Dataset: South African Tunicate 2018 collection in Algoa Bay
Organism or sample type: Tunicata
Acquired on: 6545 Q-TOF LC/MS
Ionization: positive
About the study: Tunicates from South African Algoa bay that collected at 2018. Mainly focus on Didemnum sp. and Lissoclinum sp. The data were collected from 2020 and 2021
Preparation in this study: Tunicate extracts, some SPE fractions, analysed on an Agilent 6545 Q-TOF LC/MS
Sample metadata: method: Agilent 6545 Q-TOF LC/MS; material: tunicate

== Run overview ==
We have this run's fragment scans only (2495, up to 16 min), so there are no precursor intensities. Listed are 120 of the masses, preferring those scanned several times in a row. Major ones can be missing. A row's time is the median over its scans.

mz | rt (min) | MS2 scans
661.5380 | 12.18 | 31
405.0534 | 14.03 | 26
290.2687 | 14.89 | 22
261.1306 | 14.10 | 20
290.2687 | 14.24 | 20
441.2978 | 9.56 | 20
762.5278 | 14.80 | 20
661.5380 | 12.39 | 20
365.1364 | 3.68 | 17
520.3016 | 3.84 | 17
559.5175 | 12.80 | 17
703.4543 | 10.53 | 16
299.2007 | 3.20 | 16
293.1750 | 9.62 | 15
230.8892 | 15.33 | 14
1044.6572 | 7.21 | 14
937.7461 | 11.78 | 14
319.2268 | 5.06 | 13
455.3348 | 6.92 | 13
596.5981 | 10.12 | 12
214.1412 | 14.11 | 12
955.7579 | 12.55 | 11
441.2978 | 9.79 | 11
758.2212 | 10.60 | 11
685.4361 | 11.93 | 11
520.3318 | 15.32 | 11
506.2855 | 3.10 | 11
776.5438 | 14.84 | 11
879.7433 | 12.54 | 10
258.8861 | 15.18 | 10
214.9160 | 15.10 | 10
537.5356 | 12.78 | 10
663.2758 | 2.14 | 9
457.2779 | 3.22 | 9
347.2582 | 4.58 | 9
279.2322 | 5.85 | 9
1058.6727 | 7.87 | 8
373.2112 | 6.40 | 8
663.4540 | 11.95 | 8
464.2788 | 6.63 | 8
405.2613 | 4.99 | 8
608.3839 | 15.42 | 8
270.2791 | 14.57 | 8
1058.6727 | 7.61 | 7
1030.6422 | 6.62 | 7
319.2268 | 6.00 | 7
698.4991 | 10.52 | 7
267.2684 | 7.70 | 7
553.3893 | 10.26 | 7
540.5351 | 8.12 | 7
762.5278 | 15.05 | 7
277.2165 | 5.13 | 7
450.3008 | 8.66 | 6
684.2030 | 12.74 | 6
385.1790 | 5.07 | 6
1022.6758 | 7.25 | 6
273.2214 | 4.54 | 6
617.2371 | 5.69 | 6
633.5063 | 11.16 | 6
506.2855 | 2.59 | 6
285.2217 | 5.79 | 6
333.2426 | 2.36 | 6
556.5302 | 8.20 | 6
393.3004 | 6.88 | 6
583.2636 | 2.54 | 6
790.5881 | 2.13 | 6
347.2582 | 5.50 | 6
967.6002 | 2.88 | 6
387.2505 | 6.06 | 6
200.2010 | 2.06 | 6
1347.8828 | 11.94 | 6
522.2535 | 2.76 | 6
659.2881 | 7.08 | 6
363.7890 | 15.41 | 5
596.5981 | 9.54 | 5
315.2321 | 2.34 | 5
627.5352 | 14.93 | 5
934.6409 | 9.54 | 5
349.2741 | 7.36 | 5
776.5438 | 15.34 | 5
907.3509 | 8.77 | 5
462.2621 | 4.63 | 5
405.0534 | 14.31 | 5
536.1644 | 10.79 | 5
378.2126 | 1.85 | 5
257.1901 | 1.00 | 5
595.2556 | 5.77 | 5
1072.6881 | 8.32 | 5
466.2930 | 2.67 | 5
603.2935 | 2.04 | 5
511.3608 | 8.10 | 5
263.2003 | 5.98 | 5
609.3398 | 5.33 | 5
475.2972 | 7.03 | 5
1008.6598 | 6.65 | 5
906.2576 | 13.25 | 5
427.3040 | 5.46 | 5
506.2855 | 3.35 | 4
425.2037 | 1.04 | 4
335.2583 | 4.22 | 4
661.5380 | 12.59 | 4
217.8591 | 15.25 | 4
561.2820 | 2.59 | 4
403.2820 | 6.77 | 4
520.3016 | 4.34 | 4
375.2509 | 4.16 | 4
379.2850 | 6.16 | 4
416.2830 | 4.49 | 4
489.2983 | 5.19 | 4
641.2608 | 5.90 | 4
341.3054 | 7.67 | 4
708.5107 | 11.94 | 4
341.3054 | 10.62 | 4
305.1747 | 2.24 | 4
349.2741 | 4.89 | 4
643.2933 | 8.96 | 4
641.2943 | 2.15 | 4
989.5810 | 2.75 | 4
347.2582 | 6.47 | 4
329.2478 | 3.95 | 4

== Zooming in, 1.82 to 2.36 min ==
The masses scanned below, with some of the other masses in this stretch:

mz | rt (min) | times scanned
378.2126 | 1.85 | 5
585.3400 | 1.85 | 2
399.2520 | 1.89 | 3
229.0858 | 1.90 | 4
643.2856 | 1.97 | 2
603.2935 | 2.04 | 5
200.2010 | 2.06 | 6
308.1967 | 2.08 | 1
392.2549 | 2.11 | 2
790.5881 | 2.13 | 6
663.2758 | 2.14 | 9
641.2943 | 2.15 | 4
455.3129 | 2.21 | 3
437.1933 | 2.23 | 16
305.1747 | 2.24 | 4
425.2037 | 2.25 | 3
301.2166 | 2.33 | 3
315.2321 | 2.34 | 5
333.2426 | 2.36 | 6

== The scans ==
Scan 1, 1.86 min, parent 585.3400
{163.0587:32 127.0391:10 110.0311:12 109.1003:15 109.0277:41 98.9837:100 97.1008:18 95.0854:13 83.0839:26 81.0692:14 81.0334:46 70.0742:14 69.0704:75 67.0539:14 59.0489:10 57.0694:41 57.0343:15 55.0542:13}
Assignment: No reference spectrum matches. Ranked ion formulas (unconfirmed): C27H54O11P+, score 0.27; C32H50NaO8+, score 0.14. Low-mass fragments fit 127.0391 C6H7O3+, 109.1003 C8H13+, 97.1008 C7H13+, 95.0854 C7H11+, 81.0692 C6H9+, 69.0704 C5H9+, 67.0539 C5H7+, 59.0489 C3H7O+, 57.0694 C4H9+, 57.0343 C3H5O+, 55.0542 C4H7+.

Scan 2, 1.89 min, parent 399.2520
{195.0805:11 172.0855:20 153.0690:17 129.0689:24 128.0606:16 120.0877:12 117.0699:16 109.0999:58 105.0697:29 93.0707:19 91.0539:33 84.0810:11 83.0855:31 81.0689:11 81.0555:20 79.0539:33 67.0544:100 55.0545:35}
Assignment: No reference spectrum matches. No formula scored well. Low-mass fragments fit 129.0689 C10H9+, 117.0699 C9H9+, 105.0697 C8H9+, 93.0707 C7H9+, 91.0539 C7H7+, 84.0810 C5H10N+, 83.0855 C6H11+, 81.0689 C6H9+, 79.0539 C6H7+, 67.0544 C5H7+, 55.0545 C4H7+.

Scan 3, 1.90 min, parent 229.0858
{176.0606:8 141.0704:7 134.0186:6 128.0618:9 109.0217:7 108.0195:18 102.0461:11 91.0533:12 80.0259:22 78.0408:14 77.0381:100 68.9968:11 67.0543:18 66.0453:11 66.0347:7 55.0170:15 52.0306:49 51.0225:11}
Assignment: The ion is C14H13O3+.
Assigned peaks: 141.0704: C11H9+ loss of C3H4O3; 102.0461: C8H6+•; 91.0533: C7H7+ loss of C7H6O3; 80.0259: C5H4O+•; 77.0381: C6H5+ loss of C8H8O3; 68.9968: C3HO2+ loss of C11H12O; 67.0543: C5H7+ loss of C9H6O3; 55.0170: C3H3O+ loss of C11H10O2; 51.0225: C4H3+ loss of C10H10O3

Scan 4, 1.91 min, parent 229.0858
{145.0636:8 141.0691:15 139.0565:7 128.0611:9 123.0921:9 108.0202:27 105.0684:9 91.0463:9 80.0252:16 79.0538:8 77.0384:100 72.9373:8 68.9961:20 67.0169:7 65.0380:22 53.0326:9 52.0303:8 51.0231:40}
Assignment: The ion is C14H13O3+.
Assigned peaks: 141.0691: C11H9+ loss of C3H4O3; 108.0202: C6H4O2+•; 80.0252: C5H4O+•; 79.0538: C6H7+ loss of C8H6O3; 77.0384: C6H5+ loss of C8H8O3; 68.9961: C3HO2+ loss of C11H12O; 67.0169: C4H3O+ loss of C10H10O2; 65.0380: C5H5+ loss of C9H8O3; 51.0231: C4H3+ loss of C10H10O3

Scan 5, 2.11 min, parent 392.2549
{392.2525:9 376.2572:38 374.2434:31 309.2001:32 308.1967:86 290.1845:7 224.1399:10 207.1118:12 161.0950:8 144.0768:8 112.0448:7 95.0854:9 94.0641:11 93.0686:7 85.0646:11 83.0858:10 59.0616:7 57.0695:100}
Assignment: Tentative composition C21H34N3O4+.
Assigned peaks: 392.2525: C21H34N3O4+ (precursor); 374.2434: C21H32N3O3+ loss of H2O; 308.1967: C16H26N3O3+ loss of C5H8O; 290.1845: C16H24N3O2+ loss of C5H10O2; 224.1399: C11H18N3O2+ loss of C10H16O2; 207.1118: C11H15N2O2+ loss of C10H19NO2; 144.0768: C5H10N3O2+; 95.0854: C7H11+; 94.0641: C6H8N+; 85.0646: C5H9O+; 83.0858: C6H11+; 57.0695: C4H9+

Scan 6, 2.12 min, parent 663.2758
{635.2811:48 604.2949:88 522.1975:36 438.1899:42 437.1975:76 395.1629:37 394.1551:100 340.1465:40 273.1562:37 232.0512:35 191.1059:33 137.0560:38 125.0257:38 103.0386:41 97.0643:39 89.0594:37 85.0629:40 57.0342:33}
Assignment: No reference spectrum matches. No formula scored well. Losses from the precursor: CO to 635.2811. Low-mass fragments fit 103.0386 C4H7O3+, 89.0594 C4H9O2+, 57.0342 C3H5O+.

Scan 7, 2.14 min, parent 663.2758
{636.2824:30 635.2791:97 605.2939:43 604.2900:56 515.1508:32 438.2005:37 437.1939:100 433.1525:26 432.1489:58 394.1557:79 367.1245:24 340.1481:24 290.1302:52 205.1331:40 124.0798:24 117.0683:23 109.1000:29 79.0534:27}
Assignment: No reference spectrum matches. No formula scored well. Losses from the precursor: CO to 635.2791. Low-mass fragments fit 79.0534 C6H7+.

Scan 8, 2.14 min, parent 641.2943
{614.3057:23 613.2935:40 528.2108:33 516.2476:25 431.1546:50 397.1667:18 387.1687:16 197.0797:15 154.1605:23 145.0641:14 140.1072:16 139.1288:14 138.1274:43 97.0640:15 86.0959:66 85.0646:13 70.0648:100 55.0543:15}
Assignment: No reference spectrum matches. No formula scored well. Low-mass fragments fit 140.1072 C8H14NO+, 138.1274 C9H16N+, 86.0959 C5H12N+, 70.0648 C4H8N+, 55.0543 C4H7+.

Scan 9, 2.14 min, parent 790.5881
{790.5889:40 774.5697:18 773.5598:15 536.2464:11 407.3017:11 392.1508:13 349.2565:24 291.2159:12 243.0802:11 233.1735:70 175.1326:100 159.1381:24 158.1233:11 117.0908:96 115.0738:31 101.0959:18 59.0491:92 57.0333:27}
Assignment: Likely CC(O)COC(C)COC(C)COC(C)COC(C)COC(C)COC(C)COC(C)COC(C)COC(C)COC(C)COC(C)COC(C)CO (C39H80O14, [M+NH4]+). Class: Organooxygen compounds.
Assigned peaks: 790.5889: C39H84NO14+ (precursor); 773.5598: C39H81O14+ loss of NH3; 407.3017: C21H43O7+; 349.2565: C18H37O6+; 291.2159: C15H31O5+; 243.0802: C18H11O+; 233.1735: C12H25O4+; 175.1326: C9H19O3+; 159.1381: C9H19O2+; 117.0908: C6H13O2+; 101.0959: C6H13O+; 59.0491: C3H7O+; 57.0333: C3H5O+
Possible structures for C39H80O14 [M+NH4]+ (probability): CC(O)COC(C)COC(C)COC(C)COC(C)COC(C)COC(C)COC(C)COC(C)COC(C)COC(C)COC(C)COC(C)CO: 0.71; not listed: 0.29

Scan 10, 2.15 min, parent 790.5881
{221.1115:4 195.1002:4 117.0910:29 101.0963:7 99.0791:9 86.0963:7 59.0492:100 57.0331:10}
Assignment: Likely CC(O)COC(C)COC(C)COC(C)COC(C)COC(C)COC(C)COC(C)COC(C)COC(C)COC(C)COC(C)COC(C)CO (C39H80O14, [M+NH4]+).
Assigned peaks: 117.0910: C6H13O2+; 101.0963: C6H13O+; 59.0492: C3H7O+; 57.0331: C3H5O+
Possible structures for C39H80O14 [M+NH4]+ (probability): CC(O)COC(C)COC(C)COC(C)COC(C)COC(C)COC(C)COC(C)COC(C)COC(C)COC(C)COC(C)COC(C)CO: 0.72; not listed: 0.28

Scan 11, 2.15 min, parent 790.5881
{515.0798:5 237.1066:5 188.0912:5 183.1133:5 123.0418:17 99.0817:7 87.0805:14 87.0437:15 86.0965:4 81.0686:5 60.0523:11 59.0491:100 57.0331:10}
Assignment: [M+NH4]+ of C39H80O14; best candidate, uncertain: CC(O)COC(C)COC(C)COC(C)COC(C)COC(C)COC(C)COC(C)COC(C)COC(C)COC(C)COC(C)COC(C)CO. A better scan would help confirm this.
Assigned peaks: 188.0912: C8H14NO4+; 87.0805: C5H11O+; 87.0437: C4H7O2+; 59.0491: C3H7O+; 57.0331: C3H5O+
Possible structures for C39H80O14 [M+NH4]+ (probability): CC(O)COC(C)COC(C)COC(C)COC(C)COC(C)COC(C)COC(C)COC(C)COC(C)COC(C)COC(C)COC(C)CO: 0.66; not listed: 0.34

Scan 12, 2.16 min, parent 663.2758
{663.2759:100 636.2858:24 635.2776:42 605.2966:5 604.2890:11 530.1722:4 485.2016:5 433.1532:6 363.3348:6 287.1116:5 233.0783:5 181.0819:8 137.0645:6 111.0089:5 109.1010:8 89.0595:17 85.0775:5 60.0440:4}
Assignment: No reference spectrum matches. No formula scored well. Low-mass fragments fit 109.1010 C8H13+, 89.0595 C4H9O2+, 60.0440 C2H6NO+.

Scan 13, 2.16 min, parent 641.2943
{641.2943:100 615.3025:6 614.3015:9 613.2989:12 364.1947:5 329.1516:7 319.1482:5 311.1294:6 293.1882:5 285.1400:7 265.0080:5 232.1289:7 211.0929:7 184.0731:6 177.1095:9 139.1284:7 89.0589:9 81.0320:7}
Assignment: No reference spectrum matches. No formula scored well. Losses from the precursor: CO to 613.2989. Low-mass fragments fit 89.0589 C4H9O2+.

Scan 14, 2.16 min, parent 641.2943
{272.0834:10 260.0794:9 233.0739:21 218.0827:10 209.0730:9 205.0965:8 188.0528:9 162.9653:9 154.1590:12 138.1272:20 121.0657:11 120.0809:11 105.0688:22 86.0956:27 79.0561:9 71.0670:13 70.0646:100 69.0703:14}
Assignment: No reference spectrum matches. No formula scored well. Low-mass fragments fit 154.1590 C10H20N+, 138.1272 C9H16N+, 120.0809 C8H10N+, 86.0956 C5H12N+, 70.0646 C4H8N+, 69.0703 C5H9+.

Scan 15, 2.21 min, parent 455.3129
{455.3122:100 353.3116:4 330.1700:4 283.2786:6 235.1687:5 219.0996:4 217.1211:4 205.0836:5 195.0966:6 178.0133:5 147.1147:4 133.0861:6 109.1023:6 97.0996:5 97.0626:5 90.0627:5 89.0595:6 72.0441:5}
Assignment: Tentative composition C27H44NaO4+. This ion alone may not settle the call.

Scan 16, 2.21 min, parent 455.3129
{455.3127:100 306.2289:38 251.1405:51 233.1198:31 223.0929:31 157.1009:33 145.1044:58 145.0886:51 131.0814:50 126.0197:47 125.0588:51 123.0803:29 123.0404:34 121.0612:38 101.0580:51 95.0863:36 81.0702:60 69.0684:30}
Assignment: Tentative composition C27H44NaO4+. This ion alone may not settle the call.

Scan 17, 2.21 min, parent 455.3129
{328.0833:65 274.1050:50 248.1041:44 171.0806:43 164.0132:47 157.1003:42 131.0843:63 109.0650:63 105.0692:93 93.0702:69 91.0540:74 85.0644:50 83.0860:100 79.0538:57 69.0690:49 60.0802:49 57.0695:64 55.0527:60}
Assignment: Tentative composition C27H44NaO4+.
Assigned peaks: 171.0806: C12H11O+; 157.1003: C12H13+; 109.0650: C7H9O+; 105.0692: C8H9+; 93.0702: C7H9+; 91.0540: C7H7+; 85.0644: C5H9O+; 83.0860: C6H11+; 79.0538: C6H7+; 69.0690: C5H9+; 57.0695: C4H9+

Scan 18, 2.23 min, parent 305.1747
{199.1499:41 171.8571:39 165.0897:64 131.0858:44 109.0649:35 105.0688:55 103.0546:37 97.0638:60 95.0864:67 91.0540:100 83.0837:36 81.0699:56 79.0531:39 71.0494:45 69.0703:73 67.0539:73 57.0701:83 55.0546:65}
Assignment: The ion is C18H25O4+.
Assigned peaks: 131.0858: C10H11+ loss of C8H14O4; 109.0649: C7H9O+ loss of C11H16O3; 103.0546: C8H7+; 97.0638: C6H9O+; 95.0864: C7H11+; 91.0540: C7H7+; 81.0699: C6H9+; 71.0494: C4H7O+; 69.0703: C5H9+; 67.0539: C5H7+; 57.0701: C4H9+; 55.0546: C4H7+

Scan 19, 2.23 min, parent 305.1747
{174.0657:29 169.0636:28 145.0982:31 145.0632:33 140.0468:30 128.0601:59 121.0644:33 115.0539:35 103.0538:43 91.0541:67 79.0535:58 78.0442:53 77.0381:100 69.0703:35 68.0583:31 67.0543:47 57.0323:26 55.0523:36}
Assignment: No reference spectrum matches. No formula scored well. Low-mass fragments fit 115.0539 C9H7+, 103.0538 C8H7+, 91.0541 C7H7+, 79.0535 C6H7+, 77.0381 C6H5+, 69.0703 C5H9+, 67.0543 C5H7+.

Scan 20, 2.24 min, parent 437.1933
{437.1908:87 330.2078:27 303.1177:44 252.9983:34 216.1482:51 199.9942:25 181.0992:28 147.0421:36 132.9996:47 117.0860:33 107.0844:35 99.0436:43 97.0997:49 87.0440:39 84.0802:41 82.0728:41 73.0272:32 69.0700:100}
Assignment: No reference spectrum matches. No formula scored well. Low-mass fragments fit 87.0440 C4H7O2+, 84.0802 C5H10N+, 69.0700 C5H9+.

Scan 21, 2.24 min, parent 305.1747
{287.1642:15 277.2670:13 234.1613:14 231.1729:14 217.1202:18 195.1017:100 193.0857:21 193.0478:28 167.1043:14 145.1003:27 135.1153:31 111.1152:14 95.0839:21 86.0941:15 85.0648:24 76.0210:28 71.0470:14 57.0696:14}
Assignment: Tentative composition C18H25O4+.
Assigned peaks: 287.1642: C18H23O3+ loss of H2O; 234.1613: C15H22O2+•; 195.1017: C11H15O3+ loss of C7H10O; 193.0857: C11H13O3+ loss of C7H12O; 145.1003: C11H13+ loss of C7H12O4; 85.0648: C5H9O+; 57.0696: C4H9+

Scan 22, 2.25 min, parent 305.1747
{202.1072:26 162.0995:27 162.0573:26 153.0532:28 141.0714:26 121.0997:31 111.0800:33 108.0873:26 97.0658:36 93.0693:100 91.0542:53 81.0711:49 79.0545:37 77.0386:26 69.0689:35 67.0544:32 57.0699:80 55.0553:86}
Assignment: The ion is C18H25O4+.

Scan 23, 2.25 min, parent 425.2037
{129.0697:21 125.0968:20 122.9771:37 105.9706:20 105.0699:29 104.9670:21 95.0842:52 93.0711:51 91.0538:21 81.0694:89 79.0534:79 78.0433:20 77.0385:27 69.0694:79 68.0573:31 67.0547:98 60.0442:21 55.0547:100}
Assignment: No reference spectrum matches. No formula scored well. Low-mass fragments fit 129.0697 C10H9+, 125.0968 C8H13O+, 105.0699 C8H9+, 91.0538 C7H7+, 81.0694 C6H9+, 79.0534 C6H7+, 77.0385 C6H5+, 69.0694 C5H9+, 67.0547 C5H7+, 60.0442 C2H6NO+, 55.0547 C4H7+.

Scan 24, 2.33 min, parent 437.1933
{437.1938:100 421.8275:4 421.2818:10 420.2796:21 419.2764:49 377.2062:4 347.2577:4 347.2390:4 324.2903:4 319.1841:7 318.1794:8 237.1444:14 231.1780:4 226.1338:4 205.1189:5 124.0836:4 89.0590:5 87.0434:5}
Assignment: Tentative composition C24H30NaO6+. A better scan would help confirm this.

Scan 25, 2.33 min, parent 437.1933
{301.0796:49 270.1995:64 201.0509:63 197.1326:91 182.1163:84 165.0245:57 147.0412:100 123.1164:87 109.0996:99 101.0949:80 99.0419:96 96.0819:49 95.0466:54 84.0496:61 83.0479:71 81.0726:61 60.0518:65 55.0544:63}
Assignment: Tentative composition C24H30NaO6+.

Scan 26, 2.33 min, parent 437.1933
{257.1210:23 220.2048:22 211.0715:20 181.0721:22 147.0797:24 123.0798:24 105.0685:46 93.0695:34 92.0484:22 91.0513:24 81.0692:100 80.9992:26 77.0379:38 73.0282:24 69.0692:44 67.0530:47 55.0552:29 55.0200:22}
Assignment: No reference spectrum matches. No formula scored well. Low-mass fragments fit 93.0695 C7H9+, 81.0692 C6H9+, 77.0379 C6H5+, 73.0282 C3H5O2+, 69.0692 C5H9+.

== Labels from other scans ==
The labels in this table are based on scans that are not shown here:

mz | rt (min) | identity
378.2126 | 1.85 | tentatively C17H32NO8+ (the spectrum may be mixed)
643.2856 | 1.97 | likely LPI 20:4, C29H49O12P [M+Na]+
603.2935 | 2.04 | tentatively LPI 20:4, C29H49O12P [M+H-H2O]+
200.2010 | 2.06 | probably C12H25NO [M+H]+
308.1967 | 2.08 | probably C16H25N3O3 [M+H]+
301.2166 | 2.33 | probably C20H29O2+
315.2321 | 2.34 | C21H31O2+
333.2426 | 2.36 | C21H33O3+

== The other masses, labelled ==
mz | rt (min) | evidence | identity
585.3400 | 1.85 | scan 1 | not assigned
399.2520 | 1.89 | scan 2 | not assigned
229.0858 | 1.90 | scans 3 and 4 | C14H13O3+
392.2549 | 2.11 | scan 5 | tentatively C21H34N3O4+
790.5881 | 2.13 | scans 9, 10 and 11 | likely CC(O)COC(C)COC(C)COC(C)COC(C)COC(C)COC(C)COC(C)COC(C)COC(C)COC(C)COC(C)COC(C)CO, C39H80O14 [M+NH4]+, usually a lab contaminant
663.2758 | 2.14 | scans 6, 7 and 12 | not assigned
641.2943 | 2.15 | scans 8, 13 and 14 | not assigned
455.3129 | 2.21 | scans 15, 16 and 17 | tentatively C27H44NaO4+
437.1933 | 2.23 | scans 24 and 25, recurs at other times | tentatively C24H30NaO6+ (perhaps background, or a peak's tail)
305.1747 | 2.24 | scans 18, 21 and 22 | C18H25O4+
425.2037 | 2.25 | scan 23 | not assigned